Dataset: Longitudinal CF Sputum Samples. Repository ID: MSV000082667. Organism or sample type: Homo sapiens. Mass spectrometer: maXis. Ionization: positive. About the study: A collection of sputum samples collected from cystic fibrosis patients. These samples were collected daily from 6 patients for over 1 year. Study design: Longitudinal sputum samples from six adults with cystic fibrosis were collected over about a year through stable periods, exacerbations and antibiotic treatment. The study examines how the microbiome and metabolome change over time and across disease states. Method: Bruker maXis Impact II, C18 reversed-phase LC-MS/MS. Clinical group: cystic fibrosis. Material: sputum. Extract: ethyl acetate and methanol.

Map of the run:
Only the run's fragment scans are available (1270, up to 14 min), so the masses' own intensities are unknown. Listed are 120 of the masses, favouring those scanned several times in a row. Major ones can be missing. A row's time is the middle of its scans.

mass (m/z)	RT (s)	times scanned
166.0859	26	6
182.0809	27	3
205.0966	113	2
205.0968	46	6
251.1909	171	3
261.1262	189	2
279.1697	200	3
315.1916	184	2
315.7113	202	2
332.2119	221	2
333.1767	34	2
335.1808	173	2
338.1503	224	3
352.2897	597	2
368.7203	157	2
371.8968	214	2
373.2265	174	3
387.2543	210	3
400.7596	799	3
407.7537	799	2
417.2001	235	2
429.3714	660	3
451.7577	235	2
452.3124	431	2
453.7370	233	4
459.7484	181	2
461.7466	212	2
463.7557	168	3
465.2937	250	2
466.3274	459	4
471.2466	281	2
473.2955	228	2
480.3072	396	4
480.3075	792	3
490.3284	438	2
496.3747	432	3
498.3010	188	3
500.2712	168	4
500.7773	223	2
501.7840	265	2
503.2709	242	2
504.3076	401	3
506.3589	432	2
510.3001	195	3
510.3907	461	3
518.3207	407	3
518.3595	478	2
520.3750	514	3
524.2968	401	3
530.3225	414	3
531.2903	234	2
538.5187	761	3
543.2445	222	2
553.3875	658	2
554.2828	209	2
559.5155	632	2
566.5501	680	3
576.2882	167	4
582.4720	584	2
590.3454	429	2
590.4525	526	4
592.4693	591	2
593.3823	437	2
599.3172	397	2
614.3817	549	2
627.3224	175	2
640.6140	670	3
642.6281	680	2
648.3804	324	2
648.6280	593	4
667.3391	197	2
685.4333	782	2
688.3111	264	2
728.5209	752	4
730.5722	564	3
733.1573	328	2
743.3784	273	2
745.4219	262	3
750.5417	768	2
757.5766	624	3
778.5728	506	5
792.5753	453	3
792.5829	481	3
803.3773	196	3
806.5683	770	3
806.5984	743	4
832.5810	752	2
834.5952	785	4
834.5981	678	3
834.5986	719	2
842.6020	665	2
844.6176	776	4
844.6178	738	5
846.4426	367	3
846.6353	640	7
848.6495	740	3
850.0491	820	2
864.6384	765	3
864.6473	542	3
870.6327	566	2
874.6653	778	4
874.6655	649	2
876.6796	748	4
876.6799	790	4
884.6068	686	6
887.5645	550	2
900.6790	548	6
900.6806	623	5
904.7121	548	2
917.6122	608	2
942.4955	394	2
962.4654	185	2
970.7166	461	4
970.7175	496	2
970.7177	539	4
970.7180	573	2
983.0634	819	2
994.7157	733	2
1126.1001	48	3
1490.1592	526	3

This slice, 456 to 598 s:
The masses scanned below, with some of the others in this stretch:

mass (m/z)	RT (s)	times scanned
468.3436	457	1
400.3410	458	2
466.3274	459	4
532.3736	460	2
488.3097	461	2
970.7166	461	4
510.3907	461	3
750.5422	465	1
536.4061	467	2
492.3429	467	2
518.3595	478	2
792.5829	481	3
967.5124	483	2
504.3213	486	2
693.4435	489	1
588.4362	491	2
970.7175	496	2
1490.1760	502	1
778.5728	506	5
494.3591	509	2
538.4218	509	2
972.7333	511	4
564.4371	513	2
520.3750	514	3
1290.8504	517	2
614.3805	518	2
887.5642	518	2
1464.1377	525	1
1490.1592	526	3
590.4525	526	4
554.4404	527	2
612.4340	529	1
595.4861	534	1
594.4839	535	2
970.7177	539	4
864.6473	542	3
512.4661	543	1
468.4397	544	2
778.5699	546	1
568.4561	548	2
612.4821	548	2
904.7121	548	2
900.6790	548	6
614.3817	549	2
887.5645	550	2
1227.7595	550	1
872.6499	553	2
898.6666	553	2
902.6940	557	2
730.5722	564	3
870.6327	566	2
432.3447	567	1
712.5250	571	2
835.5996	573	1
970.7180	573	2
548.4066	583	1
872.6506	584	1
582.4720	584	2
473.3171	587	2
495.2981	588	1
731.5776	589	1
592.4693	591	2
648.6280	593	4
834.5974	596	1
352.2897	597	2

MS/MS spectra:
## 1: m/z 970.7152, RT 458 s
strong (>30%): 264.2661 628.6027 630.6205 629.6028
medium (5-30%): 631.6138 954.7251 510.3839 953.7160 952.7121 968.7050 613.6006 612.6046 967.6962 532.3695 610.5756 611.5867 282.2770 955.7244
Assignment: Best ion formula, uncertain: C54H100NO13+.

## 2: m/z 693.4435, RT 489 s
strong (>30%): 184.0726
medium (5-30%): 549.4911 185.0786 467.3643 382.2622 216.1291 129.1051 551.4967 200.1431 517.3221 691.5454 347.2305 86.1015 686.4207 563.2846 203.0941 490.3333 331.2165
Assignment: Tentatively the lipid PC 26:3;O2 (C34H62NO10P, [M+NH4]+). (p = 0.58).
Annotated peaks:
184.0726 C5H15NO4P+
200.1431 C14H18N+
382.2622 C22H39O3P+•
467.3643 C28H52O3P+
517.3221 C22H50N2O9P+

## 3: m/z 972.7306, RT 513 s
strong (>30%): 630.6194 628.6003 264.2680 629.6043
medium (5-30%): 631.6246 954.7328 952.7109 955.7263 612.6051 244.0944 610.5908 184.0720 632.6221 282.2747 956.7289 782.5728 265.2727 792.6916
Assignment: Ion formula C54H102NO13+; adduct and structure open. (p = 0.98). Class: Sphingolipids. A better scan would help confirm this.
Annotated peaks:
244.0944 C11H16O6+•
264.2680 C18H34N+
610.5908 C42H76NO+
612.6051 C42H78NO+
628.6003 C42H78NO2+
792.6916 C45H94NO9+
955.7263 C54H101NO12+•

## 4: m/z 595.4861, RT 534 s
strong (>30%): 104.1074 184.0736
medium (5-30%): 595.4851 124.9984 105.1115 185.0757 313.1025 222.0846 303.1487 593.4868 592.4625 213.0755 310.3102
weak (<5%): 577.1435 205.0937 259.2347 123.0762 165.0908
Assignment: Tentatively the lipid LPC O-24:0 (C32H68NO6P, [M+H]+). The selected precursor is its M+1 isotope peak. (p = 0.56)

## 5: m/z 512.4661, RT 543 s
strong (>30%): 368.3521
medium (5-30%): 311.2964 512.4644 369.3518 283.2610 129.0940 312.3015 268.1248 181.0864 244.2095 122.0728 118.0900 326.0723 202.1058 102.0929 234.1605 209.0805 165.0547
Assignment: Best ion formula, uncertain: C31H62NO4+. A better scan would help confirm this. (p = 0.80).
Annotated peaks:
368.3521 C23H46NO2+
512.4644 C31H62NO4+ (precursor)

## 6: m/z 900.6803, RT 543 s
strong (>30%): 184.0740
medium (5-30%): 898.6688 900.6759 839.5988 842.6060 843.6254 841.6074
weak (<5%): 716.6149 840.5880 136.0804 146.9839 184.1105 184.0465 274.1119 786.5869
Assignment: Best ion formula, uncertain: C54H95NO7P+. A better scan would help confirm this.

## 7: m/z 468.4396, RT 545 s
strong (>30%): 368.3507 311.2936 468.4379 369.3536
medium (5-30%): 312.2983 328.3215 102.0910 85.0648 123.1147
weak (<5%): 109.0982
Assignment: Tentatively CCCCCCCCCCCCCCCCCC(=O)OCCN1C(C)(C)CC(O)CC1(C)C or a related isomer (C29H57NO3, [M+H]+). (p = 0.61). Class: Fatty Acyls.
Annotated peaks:
85.0648 C5H9O+
102.0910 C5H12NO+
311.2936 C20H39O2+
368.3507 C23H46NO2+
468.4379 C29H58NO3+ (precursor)

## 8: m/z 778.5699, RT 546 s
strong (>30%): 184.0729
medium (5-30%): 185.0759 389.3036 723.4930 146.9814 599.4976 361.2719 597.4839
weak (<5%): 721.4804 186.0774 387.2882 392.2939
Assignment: C45H81NO7P+; most likely C45H80NO7P as [M+H]+. No structure assigned. (p = 0.75).
Annotated peaks:
184.0729 C5H15NO4P+
361.2719 C23H37O3+
389.3036 C25H41O3+

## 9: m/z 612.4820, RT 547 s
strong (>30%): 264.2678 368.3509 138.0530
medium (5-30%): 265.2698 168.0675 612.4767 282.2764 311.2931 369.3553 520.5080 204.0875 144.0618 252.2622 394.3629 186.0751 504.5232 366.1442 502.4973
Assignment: Best ion formula, uncertain: C35H66NO7+. A better scan would help confirm this. (p = 0.74).
Annotated peaks:
186.0751 C8H12NO4+
264.2678 C18H34N+
311.2931 C20H39O2+
368.3509 C23H46NO2+
612.4767 C35H66NO7+ (precursor)

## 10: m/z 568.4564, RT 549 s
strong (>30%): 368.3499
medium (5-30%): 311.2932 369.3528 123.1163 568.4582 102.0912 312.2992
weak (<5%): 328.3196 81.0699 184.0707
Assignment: C33H62NO6+; most likely C33H61NO6 as [M+H]+. No structure assigned. (p = 0.83).
Annotated peaks:
102.0912 C5H12NO+
123.1163 C9H15+
311.2932 C20H39O2+
368.3499 C23H46NO2+
568.4582 C33H62NO6+ (precursor)
Candidates for C33H61NO6 [M+H]+, with the chance of each:
CCCCCCCCCCCCCCCCCC(=O)OCCN1C(C)(C)CC(OC(=O)CCC(=O)O)CC1(C)C (in silico): 21%
none of these: 79%

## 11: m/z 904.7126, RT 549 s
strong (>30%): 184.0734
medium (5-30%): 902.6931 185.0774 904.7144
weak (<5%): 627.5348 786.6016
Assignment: C54H99NO7P+; most likely C54H98NO7P as [M+H]+. No structure assigned. (p = 0.87). Class: Glycerophospholipids.
Annotated peaks:
184.0734 C5H15NO4P+
627.5348 C41H71O4+
904.7144 C54H99NO7P+ (precursor)

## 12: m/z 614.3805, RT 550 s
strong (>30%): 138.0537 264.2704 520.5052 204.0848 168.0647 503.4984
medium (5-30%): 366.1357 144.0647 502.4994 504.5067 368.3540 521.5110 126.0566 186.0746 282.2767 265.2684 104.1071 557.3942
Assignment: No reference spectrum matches. No confident formula. Small ions: 144.0647 C6H10NO3+, 104.1071 C5H14NO+.

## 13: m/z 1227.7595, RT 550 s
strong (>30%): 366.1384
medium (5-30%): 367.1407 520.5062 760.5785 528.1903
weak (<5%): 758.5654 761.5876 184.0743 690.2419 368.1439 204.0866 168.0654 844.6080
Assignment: Tentatively CCCCCCCCCCCCCC=CC(O)C(COC1OC(CO)C(OC2OC(CO)C(OC3OC(CO)C(O)C(O)C3NC(C)=O)C(OC3OC(CO)C(O)C(O)C3O)C2O)C(O)C1O)NC(=O)CCCCCCCCCCCCCCC or a related isomer (C60H110N2O23, [M+H]+). (p = 0.51).
Annotated peaks:
366.1384 C14H24NO10+

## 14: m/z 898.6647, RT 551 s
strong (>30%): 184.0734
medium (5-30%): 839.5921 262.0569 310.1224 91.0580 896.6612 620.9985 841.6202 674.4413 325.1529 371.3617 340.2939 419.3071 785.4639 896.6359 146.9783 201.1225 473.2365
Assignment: Tentatively the lipid PC O-46:9 (C54H92NO7P, [M+H]+). A better scan would help confirm this. (p = 0.69).
Annotated peaks:
184.0734 C5H15NO4P+
310.1224 C22H16NO+
839.5921 C51H84O7P+ (loss of C3H9N)

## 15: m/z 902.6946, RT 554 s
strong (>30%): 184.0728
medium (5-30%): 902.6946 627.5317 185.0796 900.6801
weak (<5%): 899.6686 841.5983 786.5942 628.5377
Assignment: Best ion formula, uncertain: C54H97NO7P+. (p = 0.67).
Annotated peaks:
184.0728 C5H15NO4P+
185.0796 C9H13O4+
627.5317 C41H71O4+
902.6946 C54H97NO7P+ (precursor)

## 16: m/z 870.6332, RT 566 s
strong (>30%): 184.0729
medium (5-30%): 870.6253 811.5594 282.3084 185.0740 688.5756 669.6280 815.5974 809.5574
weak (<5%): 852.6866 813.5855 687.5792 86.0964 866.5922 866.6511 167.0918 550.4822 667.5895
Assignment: Best ion formula, uncertain: C52H89NO7P+. A better scan would help confirm this. (p = 0.72).
Annotated peaks:
86.0964 C5H12N+
184.0729 C5H15NO4P+
688.5756 C43H79NO3P+
811.5594 C49H80O7P+ (loss of C3H9N)

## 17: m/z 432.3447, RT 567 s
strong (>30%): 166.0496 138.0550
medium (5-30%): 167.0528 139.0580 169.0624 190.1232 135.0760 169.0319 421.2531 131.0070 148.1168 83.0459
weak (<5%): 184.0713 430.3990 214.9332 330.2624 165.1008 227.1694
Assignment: Best ion formula, uncertain: C27H46NO3+. A better scan would help confirm this. (p = 0.76).
Annotated peaks:
138.0550 C7H8NO2+
166.0496 C8H8NO3+

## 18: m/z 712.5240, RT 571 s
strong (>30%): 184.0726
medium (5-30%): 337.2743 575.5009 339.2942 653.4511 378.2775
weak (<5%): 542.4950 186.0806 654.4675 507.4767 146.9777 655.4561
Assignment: C40H75NO7P+; most likely C40H74NO7P as [M+H]+. No structure assigned. (p = 0.77). Class: Glycerophospholipids. A better scan would help confirm this.
Annotated peaks:
184.0726 C5H15NO4P+
378.2775 C26H36NO+
575.5009 C37H67O4+
653.4511 C37H66O7P+ (loss of C3H9N)

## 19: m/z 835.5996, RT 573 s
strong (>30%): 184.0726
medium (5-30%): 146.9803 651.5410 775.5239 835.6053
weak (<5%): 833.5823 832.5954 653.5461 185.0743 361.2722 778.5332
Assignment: Probably PC 40:6, C48H84NO8P, as [M+H]+. The selected precursor is its M+1 isotope peak. (p = 0.71)

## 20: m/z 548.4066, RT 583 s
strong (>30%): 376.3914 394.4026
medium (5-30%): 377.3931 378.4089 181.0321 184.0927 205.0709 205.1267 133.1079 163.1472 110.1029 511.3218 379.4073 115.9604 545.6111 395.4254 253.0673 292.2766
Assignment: Probably LPE O-24:2, C29H58NO6P, as [M+H]+. A better scan would help confirm this. (p = 0.76).
Annotated peaks:
163.1472 C12H19+
376.3914 C26H50N+
378.4089 C26H52N+
394.4026 C26H52NO+

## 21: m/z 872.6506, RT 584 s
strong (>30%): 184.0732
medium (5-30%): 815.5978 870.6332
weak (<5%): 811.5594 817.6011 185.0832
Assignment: Best ion formula, uncertain: C52H91NO7P+. A better scan would help confirm this. (p = 0.72).
Annotated peaks:
184.0732 C5H15NO4P+

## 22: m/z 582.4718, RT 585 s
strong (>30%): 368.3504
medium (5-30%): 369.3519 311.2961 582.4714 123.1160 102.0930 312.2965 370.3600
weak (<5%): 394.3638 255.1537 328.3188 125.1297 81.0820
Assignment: Best ion formula, uncertain: C34H64NO6+. A better scan would help confirm this. (p = 0.81).
Annotated peaks:
123.1160 C9H15+
368.3504 C23H46NO2+
582.4714 C34H64NO6+ (precursor)

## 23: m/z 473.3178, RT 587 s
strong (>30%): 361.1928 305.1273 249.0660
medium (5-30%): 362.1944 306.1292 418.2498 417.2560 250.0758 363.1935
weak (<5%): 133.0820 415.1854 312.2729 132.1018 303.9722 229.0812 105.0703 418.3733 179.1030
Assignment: C29H46O3P+; most likely C29H45O3P as [M+H]+. No structure assigned. (p = 0.85). Class: Benzene and substituted derivatives. A better scan would help confirm this.
Annotated peaks:
249.0660 C13H14O3P+
361.1928 C21H30O3P+
Candidates for C29H45O3P [M+H]+, with the chance of each:
bis(2,4-ditert-butylphenyl) methyl phosphite, COP(Oc1ccc(C(C)(C)C)cc1C(C)(C)C)Oc1ccc(C(C)(C)C)cc1C(C)(C)C: 24%
CC(C)(C)c1ccc(OP(C)(=O)Oc2ccc(C(C)(C)C)cc2C(C)(C)C)c(C(C)(C)C)c1: 7%
Cc1cc(C(C)(C)C)c(OP(O)Oc2ccc(C(C)(C)C)cc2C(C)(C)C)c(C(C)(C)C)c1: 3%
none of these: 66%

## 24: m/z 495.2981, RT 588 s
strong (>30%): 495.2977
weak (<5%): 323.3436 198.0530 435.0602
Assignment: Elutes with scan 23, and the two masses fit one molecule, C29H45O3P, as [M+H]+ there and [M+Na]+ here. So this ion is probably C29H45NaO3P+.

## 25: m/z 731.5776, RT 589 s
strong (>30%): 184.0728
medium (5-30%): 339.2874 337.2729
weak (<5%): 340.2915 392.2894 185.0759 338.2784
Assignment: Best ion formula, uncertain: C41H81NO7P+. (p = 0.86) Class: Glycerophospholipids. The selected precursor is its M+1 isotope peak.

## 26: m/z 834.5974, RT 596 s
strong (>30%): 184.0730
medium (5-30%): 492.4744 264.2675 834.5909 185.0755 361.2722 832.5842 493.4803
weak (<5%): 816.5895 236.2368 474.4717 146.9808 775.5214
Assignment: C48H85NO8P+; most likely C48H84NO8P as [M+H]+. No structure assigned. (p = 0.93).
Annotated peaks:
184.0730 C5H15NO4P+
264.2675 C18H34N+
361.2722 C23H37O3+
492.4744 C32H62NO2+
816.5895 C48H83NO7P+ (loss of H2O)

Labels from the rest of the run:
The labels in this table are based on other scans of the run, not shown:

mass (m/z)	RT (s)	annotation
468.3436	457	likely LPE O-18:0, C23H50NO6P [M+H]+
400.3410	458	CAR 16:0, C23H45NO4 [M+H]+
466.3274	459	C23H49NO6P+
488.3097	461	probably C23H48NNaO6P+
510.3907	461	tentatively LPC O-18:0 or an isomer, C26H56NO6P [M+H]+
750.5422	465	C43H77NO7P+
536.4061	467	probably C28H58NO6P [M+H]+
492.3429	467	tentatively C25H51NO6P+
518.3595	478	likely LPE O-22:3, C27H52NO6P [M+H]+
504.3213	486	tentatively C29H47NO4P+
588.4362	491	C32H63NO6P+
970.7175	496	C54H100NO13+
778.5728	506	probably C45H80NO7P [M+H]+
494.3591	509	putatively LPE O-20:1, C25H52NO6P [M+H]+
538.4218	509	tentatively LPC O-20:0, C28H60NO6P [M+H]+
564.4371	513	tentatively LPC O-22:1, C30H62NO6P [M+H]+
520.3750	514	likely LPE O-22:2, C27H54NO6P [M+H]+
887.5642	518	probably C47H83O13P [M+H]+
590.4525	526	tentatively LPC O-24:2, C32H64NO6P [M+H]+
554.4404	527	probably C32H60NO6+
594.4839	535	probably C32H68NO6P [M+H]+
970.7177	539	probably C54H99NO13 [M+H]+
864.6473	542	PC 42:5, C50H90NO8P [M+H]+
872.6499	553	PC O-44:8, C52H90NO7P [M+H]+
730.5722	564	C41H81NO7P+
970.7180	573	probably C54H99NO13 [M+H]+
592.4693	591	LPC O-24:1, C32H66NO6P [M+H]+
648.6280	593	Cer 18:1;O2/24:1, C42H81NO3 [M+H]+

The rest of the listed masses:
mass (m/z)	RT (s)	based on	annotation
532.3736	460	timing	probably [M+Na]+ of the molecule that gives 510.3907 (tentatively LPC O-18:0 or an isomer)
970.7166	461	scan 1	tentatively C54H100NO13+
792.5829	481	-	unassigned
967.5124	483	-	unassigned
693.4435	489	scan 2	tentatively PC 26:3;O2, C34H62NO10P [M+NH4]+
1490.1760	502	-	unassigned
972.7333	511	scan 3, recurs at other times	probably C54H102NO13+ (perhaps background, or a peak's tail)
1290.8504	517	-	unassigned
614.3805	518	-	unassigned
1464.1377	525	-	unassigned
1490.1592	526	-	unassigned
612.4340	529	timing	probably [M+Na]+ of the molecule that gives 590.4525 (tentatively LPC O-24:2)
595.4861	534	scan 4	perhaps an isotope peak of C32H69NO6P+
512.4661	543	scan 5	tentatively C31H62NO4+
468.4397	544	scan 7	tentatively CCCCCCCCCCCCCCCCCC(=O)OCCN1C(C)(C)CC(O)CC1(C)C or an isomer, C29H57NO3 [M+H]+, usually a lab contaminant
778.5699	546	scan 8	probably C45H80NO7P [M+H]+
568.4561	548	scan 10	probably C33H61NO6 [M+H]+
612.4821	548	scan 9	tentatively C35H66NO7+
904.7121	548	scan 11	probably C54H98NO7P [M+H]+
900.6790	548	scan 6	tentatively C54H95NO7P+
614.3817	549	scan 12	unassigned
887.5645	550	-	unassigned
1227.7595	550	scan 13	tentatively CCCCCCCCCCCCCC=CC(O)C(COC1OC(CO)C(OC2OC(CO)C(OC3OC(CO)C(O)C(O)C3NC(C)=O)C(OC3OC(CO)C(O)C(O)C3O)C2O)C(O)C1O)NC(=O)CCCCCCCCCCCCCCC or an isomer, C60H110N2O23 [M+H]+
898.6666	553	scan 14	tentatively PC O-46:9, C54H92NO7P [M+H]+
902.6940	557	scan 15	tentatively C54H97NO7P+
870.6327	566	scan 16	tentatively C52H89NO7P+
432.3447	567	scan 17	tentatively C27H46NO3+
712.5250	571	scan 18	probably C40H74NO7P [M+H]+
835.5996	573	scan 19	perhaps an isotope peak of C48H85NO8P+
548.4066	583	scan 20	likely LPE O-24:2, C29H58NO6P [M+H]+
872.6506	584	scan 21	tentatively C52H91NO7P+
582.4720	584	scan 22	tentatively C34H64NO6+
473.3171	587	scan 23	probably C29H45O3P [M+H]+
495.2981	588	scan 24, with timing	probably [M+Na]+ of the molecule that gives 473.3171 (C29H45O3P)
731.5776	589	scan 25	perhaps an isotope peak of C41H81NO7P+
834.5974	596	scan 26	probably C48H84NO8P [M+H]+
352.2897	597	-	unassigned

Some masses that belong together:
- At 461 s, 2 masses probably come from one molecule, tentatively LPC O-18:0 or an isomer (C26H56NO6P): 510.3907 [M+H]+ and 532.3736 [M+Na]+.
- At 526 s, 2 masses probably come from one molecule, tentatively LPC O-24:2 (C32H64NO6P): 590.4525 [M+H]+ and 612.4340 [M+Na]+.
- At 587 s, 2 masses probably come from one molecule, C29H45O3P: 473.3171 [M+H]+ and 495.2981 [M+Na]+.